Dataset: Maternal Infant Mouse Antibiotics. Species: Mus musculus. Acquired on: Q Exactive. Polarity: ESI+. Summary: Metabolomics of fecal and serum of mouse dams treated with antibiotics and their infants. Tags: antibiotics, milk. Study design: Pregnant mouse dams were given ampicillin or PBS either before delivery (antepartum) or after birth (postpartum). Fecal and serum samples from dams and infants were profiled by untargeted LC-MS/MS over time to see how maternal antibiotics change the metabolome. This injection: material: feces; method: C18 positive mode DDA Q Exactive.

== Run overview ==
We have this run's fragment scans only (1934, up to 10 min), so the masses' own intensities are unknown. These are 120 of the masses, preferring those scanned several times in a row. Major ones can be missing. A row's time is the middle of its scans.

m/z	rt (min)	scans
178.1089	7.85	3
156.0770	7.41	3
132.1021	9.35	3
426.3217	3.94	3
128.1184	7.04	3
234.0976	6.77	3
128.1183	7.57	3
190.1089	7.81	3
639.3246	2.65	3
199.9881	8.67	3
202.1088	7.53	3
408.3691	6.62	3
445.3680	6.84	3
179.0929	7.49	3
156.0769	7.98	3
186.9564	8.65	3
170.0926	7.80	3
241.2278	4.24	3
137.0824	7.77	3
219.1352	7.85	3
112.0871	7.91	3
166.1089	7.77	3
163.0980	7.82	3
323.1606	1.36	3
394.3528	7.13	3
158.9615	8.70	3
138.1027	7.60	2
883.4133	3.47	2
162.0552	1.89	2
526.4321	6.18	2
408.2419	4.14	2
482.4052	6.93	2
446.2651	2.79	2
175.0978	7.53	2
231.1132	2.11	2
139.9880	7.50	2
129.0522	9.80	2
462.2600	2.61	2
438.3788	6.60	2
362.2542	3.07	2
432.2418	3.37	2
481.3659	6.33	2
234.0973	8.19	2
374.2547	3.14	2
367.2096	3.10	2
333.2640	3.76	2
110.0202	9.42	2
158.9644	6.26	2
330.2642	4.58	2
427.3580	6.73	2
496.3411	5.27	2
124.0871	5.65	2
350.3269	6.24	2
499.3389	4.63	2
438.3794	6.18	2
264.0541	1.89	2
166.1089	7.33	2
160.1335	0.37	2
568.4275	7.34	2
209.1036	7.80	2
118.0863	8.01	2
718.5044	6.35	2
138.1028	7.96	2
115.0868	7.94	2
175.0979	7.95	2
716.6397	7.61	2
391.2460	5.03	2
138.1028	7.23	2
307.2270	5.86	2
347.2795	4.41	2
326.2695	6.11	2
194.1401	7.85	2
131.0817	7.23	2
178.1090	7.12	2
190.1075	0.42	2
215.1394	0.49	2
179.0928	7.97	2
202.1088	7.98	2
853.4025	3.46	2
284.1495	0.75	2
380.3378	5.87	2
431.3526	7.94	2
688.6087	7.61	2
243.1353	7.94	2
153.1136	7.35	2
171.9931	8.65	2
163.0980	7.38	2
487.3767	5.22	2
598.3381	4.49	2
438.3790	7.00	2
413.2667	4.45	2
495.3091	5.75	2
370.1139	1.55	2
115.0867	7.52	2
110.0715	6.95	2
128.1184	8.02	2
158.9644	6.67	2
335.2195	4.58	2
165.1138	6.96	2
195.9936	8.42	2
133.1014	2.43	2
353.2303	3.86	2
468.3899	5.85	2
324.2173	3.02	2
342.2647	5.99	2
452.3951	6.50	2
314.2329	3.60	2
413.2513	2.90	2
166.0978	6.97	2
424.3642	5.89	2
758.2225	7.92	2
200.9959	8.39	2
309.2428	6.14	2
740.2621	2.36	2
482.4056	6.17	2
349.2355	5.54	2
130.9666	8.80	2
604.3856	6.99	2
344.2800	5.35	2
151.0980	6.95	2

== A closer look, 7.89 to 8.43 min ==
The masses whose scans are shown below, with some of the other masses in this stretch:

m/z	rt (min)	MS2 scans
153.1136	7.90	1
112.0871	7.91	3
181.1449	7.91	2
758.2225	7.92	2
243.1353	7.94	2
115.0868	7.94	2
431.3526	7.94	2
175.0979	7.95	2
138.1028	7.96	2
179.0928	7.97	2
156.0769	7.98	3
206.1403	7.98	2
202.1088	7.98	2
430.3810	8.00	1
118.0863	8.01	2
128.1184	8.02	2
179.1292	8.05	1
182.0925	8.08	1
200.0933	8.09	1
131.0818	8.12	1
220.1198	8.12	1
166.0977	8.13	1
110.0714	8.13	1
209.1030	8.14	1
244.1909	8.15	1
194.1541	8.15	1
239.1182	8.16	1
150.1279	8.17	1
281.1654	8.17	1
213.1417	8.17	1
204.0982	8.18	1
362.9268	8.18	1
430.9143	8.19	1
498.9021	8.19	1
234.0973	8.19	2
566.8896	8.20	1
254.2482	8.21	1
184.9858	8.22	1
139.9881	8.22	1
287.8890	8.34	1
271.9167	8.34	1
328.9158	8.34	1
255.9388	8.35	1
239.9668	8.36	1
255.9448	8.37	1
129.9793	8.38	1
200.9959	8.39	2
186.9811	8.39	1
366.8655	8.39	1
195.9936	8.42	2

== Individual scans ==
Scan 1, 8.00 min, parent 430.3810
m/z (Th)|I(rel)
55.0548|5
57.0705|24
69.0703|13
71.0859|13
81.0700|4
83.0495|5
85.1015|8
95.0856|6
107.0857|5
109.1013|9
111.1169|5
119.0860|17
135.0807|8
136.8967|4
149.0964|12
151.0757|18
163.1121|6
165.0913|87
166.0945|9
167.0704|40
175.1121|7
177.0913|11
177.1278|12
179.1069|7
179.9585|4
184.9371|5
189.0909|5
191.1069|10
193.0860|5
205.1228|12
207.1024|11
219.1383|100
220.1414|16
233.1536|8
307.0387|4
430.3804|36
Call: Fragments with one fitting formula: 165.0913 C10H13O2+, 163.1121 C11H15O+, 151.0757 C9H11O2+, 149.0964 C10H13O+, 135.0807 C9H11O+, 119.0860 C9H11+, 111.1169 C8H15+, 109.1013 C8H13+, 95.0856 C7H11+, 85.1015 C6H13+, 71.0859 C5H11+, 69.0703 C5H9+, 57.0705 C4H9+.

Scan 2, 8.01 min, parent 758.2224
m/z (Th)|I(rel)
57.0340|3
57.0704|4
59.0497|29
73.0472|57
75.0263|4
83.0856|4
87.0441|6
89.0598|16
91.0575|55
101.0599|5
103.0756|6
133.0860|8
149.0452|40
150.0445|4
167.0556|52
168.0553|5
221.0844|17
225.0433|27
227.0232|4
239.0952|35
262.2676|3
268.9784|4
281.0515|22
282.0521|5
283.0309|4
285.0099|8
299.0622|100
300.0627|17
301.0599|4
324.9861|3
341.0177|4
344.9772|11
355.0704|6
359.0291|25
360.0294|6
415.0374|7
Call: Fragments with one fitting formula: 168.0553 C10H6N3+, 133.0860 C6H13O3+, 103.0756 C5H11O2+, 89.0598 C4H9O2+, 87.0441 C4H7O2+, 59.0497 C3H7O+.

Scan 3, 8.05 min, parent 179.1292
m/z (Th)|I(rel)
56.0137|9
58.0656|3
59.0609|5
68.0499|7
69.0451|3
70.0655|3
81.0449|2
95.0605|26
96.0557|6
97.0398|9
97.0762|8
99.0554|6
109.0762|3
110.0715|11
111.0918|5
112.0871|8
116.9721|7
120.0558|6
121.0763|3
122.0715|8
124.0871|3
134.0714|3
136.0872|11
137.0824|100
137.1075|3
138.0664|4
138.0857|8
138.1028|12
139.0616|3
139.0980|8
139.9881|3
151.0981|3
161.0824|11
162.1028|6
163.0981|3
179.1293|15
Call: Ion C9H15N4+, likely [M+H]+ of C9H14N4; structure open. Estimated probability 0.71.
Assigned peaks:
179.1293: precursor
162.1028: C9H12N3+ (loss of NH3)
139.0980: C6H11N4+ (loss of C3H4)
138.1028: C7H12N3+ (loss of C2H3N)
137.0824: C6H9N4+ (loss of C3H6)
136.0872: C7H10N3+ (loss of C2H5N)
122.0715: C6H8N3+ (loss of C3H7N)
120.0558: C6H6N3+ (loss of C3H9N)
112.0871: C5H10N3+ (loss of C4H5N)
111.0918: C6H11N2+ (loss of C3H4N2)
110.0715: C5H8N3+ (loss of C4H7N)
97.0762: C5H9N2+ (loss of C4H6N2)
96.0557: C4H6N3+ (loss of C5H9N)
95.0605: C5H7N2+ (loss of C4H8N2)
68.0499: C4H6N+
59.0609: C2H7N2+

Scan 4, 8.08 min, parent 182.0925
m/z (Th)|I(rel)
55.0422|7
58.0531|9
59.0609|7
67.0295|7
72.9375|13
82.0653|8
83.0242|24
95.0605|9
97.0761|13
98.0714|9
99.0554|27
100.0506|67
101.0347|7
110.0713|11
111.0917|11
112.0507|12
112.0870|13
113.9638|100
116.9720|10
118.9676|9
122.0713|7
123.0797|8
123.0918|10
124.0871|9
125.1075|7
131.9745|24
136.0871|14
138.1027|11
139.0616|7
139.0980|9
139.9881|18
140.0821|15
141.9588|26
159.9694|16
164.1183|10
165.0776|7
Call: Ion formula probably C8H12N3O2+. Estimated probability 0.56.
Assigned peaks:
140.0821: C6H10N3O+ (loss of C2H2O)
138.1027: C7H12N3+ (loss of CO2)
136.0871: C7H10N3+ (loss of CH2O2)
124.0871: C6H10N3+ (loss of C2H2O2)
123.0918: C7H11N2+ (loss of CHNO2)
122.0713: C6H8N3+ (loss of C2H4O2)
112.0870: C5H10N3+ (loss of C3H2O2)
112.0507: C4H6N3O+ (loss of C4H6O)
111.0917: C6H11N2+ (loss of C2HNO2)
110.0713: C5H8N3+ (loss of C3H4O2)
101.0347: C3H5N2O2+ (loss of C5H7N)
100.0506: C3H6N3O+ (loss of C5H6O)
99.0554: C4H7N2O+ (loss of C4H5NO)
98.0714: C4H8N3+ (loss of C4H4O2)
97.0761: C5H9N2+ (loss of C3H3NO2)
95.0605: C5H7N2+ (loss of C3H5NO2)
83.0242: C3H3N2O+ (loss of C5H9NO)
82.0653: C5H8N+
67.0295: C3H3N2+
59.0609: C2H7N2+

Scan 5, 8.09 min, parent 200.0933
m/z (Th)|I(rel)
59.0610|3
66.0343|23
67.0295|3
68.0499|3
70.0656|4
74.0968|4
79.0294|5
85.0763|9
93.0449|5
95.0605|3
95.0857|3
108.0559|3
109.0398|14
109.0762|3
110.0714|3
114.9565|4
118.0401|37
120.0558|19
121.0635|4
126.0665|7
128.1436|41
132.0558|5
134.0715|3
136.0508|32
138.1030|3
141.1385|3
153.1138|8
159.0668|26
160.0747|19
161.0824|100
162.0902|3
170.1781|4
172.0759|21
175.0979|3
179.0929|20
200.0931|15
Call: Ion formula probably C10H10N5+. Another ion of the same compound would help confirm this. Estimated probability 0.71.
Assigned peaks:
200.0931: precursor
161.0824: C8H9N4+ (loss of C2HN)
160.0747: C8H8N4+•
159.0668: C8H7N4+ (loss of C2H3N)
132.0558: C7H6N3+ (loss of C3H4N2)
120.0558: C6H6N3+ (loss of C4H4N2)
118.0401: C6H4N3+ (loss of C4H6N2)
93.0449: C5H5N2+
79.0294: C4H3N2+
66.0343: C4H4N+

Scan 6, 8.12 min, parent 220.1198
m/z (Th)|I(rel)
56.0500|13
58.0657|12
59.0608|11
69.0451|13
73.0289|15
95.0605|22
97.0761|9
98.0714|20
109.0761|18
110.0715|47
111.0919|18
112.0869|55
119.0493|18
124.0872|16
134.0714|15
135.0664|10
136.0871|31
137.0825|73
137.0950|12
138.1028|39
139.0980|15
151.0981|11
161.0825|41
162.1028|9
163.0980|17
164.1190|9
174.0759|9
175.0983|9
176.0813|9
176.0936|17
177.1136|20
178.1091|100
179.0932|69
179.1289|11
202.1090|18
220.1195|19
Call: Ion formula probably C10H14N5O+. Estimated probability 0.69.
Assigned peaks:
220.1195: precursor
202.1090: C10H12N5+ (loss of H2O)
179.0932: C8H11N4O+ (loss of C2H3N)
178.1091: C8H12N5+ (loss of C2H2O)
176.0936: C8H10N5+ (loss of C2H4O)
176.0813: C9H10N3O+ (loss of CH4N2)
175.0983: C9H11N4+ (loss of CH3NO)
164.1190: C9H14N3+ (loss of CN2O)
163.0980: C8H11N4+ (loss of C2H3NO)
162.1028: C9H12N3+ (loss of CH2N2O)
161.0825: C8H9N4+ (loss of C2H5NO)
151.0981: C7H11N4+ (loss of C3H3NO)
139.0980: C6H11N4+ (loss of C4H3NO)
138.1028: C7H12N3+ (loss of C3H2N2O)
137.0950: C7H11N3+•
137.0825: C6H9N4+ (loss of C4H5NO)
136.0871: C7H10N3+ (loss of C3H4N2O)
135.0664: C6H7N4+ (loss of C4H7NO)
134.0714: C7H8N3+ (loss of C3H6N2O)
124.0872: C6H10N3+ (loss of C4H4N2O)
112.0869: C5H10N3+
111.0919: C6H11N2+
110.0715: C5H8N3+
109.0761: C6H9N2+
98.0714: C4H8N3+
97.0761: C5H9N2+
95.0605: C5H7N2+
69.0451: C3H5N2+
59.0608: C2H7N2+
58.0657: C3H8N+
56.0500: C3H6N+

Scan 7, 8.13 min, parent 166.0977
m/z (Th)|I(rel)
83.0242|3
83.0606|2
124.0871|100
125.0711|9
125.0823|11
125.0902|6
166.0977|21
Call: Ion C8H12N3O+, likely [M+H]+ of C8H11N3O; structure open. Estimated probability 0.90.
Assigned peaks:
166.0977: precursor
125.0711: C6H9N2O+ (loss of C2H3N)
124.0871: C6H10N3+ (loss of C2H2O)
Ranked candidates for C8H11N3O [M+H]+:
N-(2,5-dimethylpyrimidin-4-yl)acetamide, CC(=O)Nc1nc(C)ncc1C (in silico) (0.09)
CC(=O)Nc1cnc(C)nc1C (in silico) (0.04)
CC(=O)Nc1nc(C)cnc1C (in silico) (0.04)
other (0.83)

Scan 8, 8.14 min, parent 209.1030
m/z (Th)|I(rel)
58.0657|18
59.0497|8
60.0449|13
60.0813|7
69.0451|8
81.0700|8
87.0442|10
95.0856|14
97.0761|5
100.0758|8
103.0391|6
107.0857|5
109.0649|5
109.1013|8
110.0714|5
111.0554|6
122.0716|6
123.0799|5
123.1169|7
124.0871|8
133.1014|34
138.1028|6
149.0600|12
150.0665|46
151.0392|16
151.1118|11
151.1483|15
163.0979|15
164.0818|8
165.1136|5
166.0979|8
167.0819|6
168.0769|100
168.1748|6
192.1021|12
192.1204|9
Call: Ion formula probably C9H13N4O2+. A better scan would help confirm this. Estimated probability 0.86.
Assigned peaks:
168.0769: C7H10N3O2+ (loss of C2H3N)
167.0819: C8H11N2O2+ (loss of CH2N2)
166.0979: C8H12N3O+ (loss of HNCO)
165.1136: C8H13N4+ (loss of CO2)
164.0818: C8H10N3O+ (loss of CH3NO)
163.0979: C8H11N4+ (loss of CH2O2)
150.0665: C7H8N3O+ (loss of C2H5NO)
138.1028: C7H12N3+ (loss of C2HNO2)
124.0871: C6H10N3+ (loss of C3H3NO2)
122.0716: C6H8N3+ (loss of C3H5NO2)
111.0554: C5H7N2O+ (loss of C4H6N2O)
110.0714: C5H8N3+ (loss of C4H5NO2)
109.0649: C7H9O+
100.0758: C5H10NO+
97.0761: C5H9N2+
95.0856: C7H11+
87.0442: C4H7O2+
81.0700: C6H9+
69.0451: C3H5N2+
60.0813: C3H10N+
60.0449: C2H6NO+
59.0497: C3H7O+
58.0657: C3H8N+

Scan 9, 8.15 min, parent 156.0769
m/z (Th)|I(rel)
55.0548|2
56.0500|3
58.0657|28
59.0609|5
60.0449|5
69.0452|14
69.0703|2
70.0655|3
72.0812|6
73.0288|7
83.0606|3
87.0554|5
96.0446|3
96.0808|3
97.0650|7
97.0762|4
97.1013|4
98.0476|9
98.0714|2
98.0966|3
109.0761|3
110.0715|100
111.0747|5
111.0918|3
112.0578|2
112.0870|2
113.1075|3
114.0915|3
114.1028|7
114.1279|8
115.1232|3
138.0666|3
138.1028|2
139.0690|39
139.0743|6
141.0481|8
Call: Tentatively histidine, NC(Cc1c[nH]cn1)C(=O)O (C6H9N3O2, [M+H]+). Estimated probability 0.55.
Assigned peaks:
110.0715: C5H8N3+ (loss of CH2O2)
87.0554: C3H7N2O+ (loss of C3H3NO)
73.0288: C3H5O2+ (loss of C3H5N3)
72.0812: C4H10N+ (loss of C2N2O2)
69.0452: C3H5N2+ (loss of C3H5NO2)
60.0449: C2H6NO+ (loss of C4H4N2O)
59.0609: C2H7N2+ (loss of C4H3NO2)
58.0657: C3H8N+ (loss of C3H2N2O2)
Ranked candidates for C6H9N3O2 [M+H]+:
histidine, NC(Cc1c[nH]cn1)C(=O)O (0.55)
other (0.45)

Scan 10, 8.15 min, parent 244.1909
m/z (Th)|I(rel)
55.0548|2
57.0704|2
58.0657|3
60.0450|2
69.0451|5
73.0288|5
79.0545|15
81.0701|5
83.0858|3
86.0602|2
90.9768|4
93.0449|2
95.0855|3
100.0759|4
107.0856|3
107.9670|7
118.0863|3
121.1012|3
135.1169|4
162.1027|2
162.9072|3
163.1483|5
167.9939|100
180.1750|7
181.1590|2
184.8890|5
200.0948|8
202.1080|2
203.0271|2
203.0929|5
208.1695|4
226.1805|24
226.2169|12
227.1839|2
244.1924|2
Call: Ion formula probably C13H26NO3+. Some main peaks are unassigned, so the spectrum may be mixed.

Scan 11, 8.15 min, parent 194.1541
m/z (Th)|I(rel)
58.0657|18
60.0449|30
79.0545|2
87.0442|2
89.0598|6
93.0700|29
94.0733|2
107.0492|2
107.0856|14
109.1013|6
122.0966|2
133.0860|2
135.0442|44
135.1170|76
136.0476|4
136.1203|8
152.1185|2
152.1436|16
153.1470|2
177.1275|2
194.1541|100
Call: Ion C12H20NO+, likely [M+H]+ of C12H19NO; structure open. Estimated probability 0.85.
Assigned peaks:
194.1541: precursor
152.1436: C10H18N+ (loss of C2H2O)
135.1170: C10H15+ (loss of C2H5NO)
109.1013: C8H13+ (loss of C4H7NO)
107.0856: C8H11+ (loss of C4H9NO)
93.0700: C7H9+
60.0449: C2H6NO+
58.0657: C3H8N+
Ranked candidates for C12H19NO [M+H]+:
N-(1-adamantyl)acetamide, CC(=O)NC12CC3CC(CC(C3)C1)C2 (0.06)
N-(4,7,7-trimethyl-3-bicyclo[4.1.0]hept-4-enyl)acetamide, CC(=O)NC1CC2C(C=C1C)C2(C)C (0.04)
other (0.90)

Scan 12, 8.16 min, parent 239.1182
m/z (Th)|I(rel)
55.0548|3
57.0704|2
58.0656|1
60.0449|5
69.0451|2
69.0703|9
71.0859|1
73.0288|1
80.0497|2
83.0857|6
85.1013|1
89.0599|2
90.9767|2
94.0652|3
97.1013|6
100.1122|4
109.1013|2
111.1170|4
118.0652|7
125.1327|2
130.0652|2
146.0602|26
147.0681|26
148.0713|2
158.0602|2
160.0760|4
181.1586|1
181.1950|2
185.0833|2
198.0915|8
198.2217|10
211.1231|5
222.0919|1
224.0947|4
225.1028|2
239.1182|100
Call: Ion C15H15N2O+, likely [M+H]+ of C15H14N2O; structure open. A better scan would help confirm this. Estimated probability 0.86.
Assigned peaks:
239.1182: precursor
225.1028: C14H13N2O+ (loss of CH2)
224.0947: C14H12N2O+•
222.0919: C15H12NO+ (loss of NH3)
211.1231: C14H15N2+ (loss of CO)
198.0915: C13H12NO+ (loss of C2H3N)
160.0760: C10H10NO+ (loss of C5H5N)
158.0602: C10H8NO+ (loss of C5H7N)
147.0681: C9H9NO+•
146.0602: C9H8NO+ (loss of C6H7N)
130.0652: C9H8N+
118.0652: C8H8N+
94.0652: C6H8N+
80.0497: C5H6N+
69.0703: C5H9+
69.0451: C3H5N2+
60.0449: C2H6NO+
58.0656: C3H8N+
57.0704: C4H9+
55.0548: C4H7+
Ranked candidates for C15H14N2O [M+H]+:
1-methyl-3-(pyridin-4-ylmethyl)-3H-indol-2-one, CN1C(=O)C(Cc2ccncc2)c2ccccc21 (0.09)
1-methyl-3-(pyridin-3-ylmethyl)-3H-indol-2-one, CN1C(=O)C(Cc2cccnc2)c2ccccc21 (0.03)
other (0.88)

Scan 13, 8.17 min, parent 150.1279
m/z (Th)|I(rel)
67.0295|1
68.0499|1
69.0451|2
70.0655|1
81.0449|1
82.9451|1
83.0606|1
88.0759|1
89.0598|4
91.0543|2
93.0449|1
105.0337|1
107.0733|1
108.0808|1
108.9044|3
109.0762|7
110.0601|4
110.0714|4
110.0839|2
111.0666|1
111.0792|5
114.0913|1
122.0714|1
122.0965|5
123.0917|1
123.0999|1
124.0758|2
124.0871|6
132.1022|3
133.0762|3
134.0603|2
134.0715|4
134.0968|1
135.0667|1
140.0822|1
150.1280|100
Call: Ion formula probably C10H16N+.

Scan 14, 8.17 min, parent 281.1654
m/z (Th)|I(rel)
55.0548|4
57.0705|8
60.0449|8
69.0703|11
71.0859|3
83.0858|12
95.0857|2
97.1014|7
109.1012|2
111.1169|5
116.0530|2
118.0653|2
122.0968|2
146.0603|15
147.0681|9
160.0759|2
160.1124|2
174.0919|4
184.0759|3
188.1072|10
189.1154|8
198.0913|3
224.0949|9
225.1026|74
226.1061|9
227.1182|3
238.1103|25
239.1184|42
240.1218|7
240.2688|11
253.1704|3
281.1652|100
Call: Likely metal adduct ion. Estimated probability 0.52.

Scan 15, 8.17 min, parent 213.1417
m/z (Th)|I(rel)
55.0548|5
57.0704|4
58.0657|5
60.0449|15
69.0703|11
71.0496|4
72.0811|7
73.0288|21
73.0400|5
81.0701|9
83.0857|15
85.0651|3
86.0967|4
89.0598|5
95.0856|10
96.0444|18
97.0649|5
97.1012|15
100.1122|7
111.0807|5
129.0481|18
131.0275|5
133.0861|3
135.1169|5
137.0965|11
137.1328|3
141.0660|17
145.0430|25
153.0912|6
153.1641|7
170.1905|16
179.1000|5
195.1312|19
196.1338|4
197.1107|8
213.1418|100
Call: Losses from the precursor: H2O to 195.1312. Fragments with one fitting formula: 153.1641 C11H21+, 137.1328 C10H17+, 135.1169 C10H15+, 100.1122 C6H14N+, 97.1012 C7H13+, 95.0856 C7H11+, 86.0967 C5H12N+, 83.0857 C6H11+, 81.0701 C6H9+, 72.0811 C4H10N+, 69.0703 C5H9+, 58.0657 C3H8N+, 57.0704 C4H9+, 55.0548 C4H7+.

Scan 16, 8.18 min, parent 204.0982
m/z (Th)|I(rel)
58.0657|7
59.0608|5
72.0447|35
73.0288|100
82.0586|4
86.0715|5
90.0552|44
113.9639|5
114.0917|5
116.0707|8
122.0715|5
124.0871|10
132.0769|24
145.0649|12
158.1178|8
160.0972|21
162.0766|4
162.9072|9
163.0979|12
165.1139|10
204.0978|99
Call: Ion formula probably C7H14N3O4+. Estimated probability 0.82.
Assigned peaks:
204.0978: precursor
162.0766: C6H12NO4+ (loss of CH2N2)
132.0769: C4H10N3O2+ (loss of C3H4O2)
124.0871: C6H10N3+ (loss of CH4O4)
122.0715: C6H8N3+
116.0707: C5H10NO2+ (loss of C2H4N2O2)
114.0917: C6H12NO+ (loss of CH2N2O3)
90.0552: C3H8NO2+
86.0715: C3H8N3+
73.0288: C3H5O2+
72.0447: C3H6NO+
59.0608: C2H7N2+
58.0657: C3H8N+

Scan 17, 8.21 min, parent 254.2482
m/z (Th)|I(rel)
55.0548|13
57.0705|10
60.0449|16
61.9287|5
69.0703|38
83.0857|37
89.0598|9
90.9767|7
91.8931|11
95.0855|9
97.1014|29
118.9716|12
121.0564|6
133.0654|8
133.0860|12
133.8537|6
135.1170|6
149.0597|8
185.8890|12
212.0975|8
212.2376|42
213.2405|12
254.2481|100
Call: The ion is C16H32NO+. Estimated probability 1.00.
Assigned peaks:
254.2481: precursor
212.2376: C14H30N+ (loss of C2H2O)
135.1170: C10H15+
97.1014: C7H13+
95.0855: C7H11+
83.0857: C6H11+
69.0703: C5H9+
60.0449: C2H6NO+
57.0705: C4H9+
55.0548: C4H7+
Ranked candidates:
N-[(Z)-tetradec-9-enyl]acetamide, CCCCC=CCCCCCCCCNC(C)=O as [M+H]+ (0.17)
N-(3-hydroxytetradecan-2-yl)acetamide, CCCCCCCCCCCC(O)C(C)NC(C)=O as [M+H-H2O]+ (0.11)
other (0.72)

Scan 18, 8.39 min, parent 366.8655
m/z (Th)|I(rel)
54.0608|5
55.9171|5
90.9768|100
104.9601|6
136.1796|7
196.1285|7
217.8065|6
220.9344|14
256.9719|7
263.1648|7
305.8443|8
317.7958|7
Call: Likely inorganic or metal-containing ion. Estimated probability 0.65.

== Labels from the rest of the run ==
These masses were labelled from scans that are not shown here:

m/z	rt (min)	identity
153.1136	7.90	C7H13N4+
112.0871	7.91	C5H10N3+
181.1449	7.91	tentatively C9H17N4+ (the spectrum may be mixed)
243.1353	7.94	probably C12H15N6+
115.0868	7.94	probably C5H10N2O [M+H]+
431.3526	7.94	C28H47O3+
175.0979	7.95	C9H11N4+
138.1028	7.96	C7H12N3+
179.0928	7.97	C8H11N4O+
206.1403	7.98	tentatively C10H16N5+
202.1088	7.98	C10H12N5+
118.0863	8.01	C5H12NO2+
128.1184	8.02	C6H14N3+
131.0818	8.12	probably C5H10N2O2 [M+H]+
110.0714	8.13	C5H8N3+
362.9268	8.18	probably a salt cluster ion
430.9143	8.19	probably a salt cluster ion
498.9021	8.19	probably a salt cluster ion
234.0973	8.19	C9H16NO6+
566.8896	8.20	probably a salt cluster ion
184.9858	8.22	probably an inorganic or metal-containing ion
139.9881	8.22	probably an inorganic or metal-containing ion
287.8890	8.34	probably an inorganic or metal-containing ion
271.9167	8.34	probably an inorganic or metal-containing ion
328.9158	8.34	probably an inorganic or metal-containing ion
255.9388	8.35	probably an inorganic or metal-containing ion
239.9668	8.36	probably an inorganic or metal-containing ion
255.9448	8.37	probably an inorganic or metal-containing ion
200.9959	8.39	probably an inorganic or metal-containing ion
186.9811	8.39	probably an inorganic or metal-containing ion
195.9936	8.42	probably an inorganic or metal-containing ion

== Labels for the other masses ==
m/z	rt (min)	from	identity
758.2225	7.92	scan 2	unassigned
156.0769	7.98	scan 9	tentatively histidine, C6H9N3O2 [M+H]+
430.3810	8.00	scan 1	unassigned
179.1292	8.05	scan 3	probably C9H14N4 [M+H]+
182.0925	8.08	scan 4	tentatively C8H12N3O2+
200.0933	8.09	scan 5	tentatively C10H10N5+
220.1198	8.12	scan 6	tentatively C10H14N5O+
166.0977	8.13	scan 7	probably C8H11N3O [M+H]+
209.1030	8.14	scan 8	tentatively C9H13N4O2+
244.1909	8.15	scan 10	tentatively C13H26NO3+ (the spectrum may be mixed)
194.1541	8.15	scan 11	probably C12H19NO [M+H]+
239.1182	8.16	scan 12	probably C15H14N2O [M+H]+
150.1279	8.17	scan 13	tentatively C10H16N+
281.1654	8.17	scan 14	probably a metal adduct ion
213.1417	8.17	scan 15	unassigned
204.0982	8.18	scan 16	tentatively C7H14N3O4+
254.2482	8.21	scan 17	C16H32NO+
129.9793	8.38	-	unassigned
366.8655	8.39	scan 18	probably an inorganic or metal-containing ion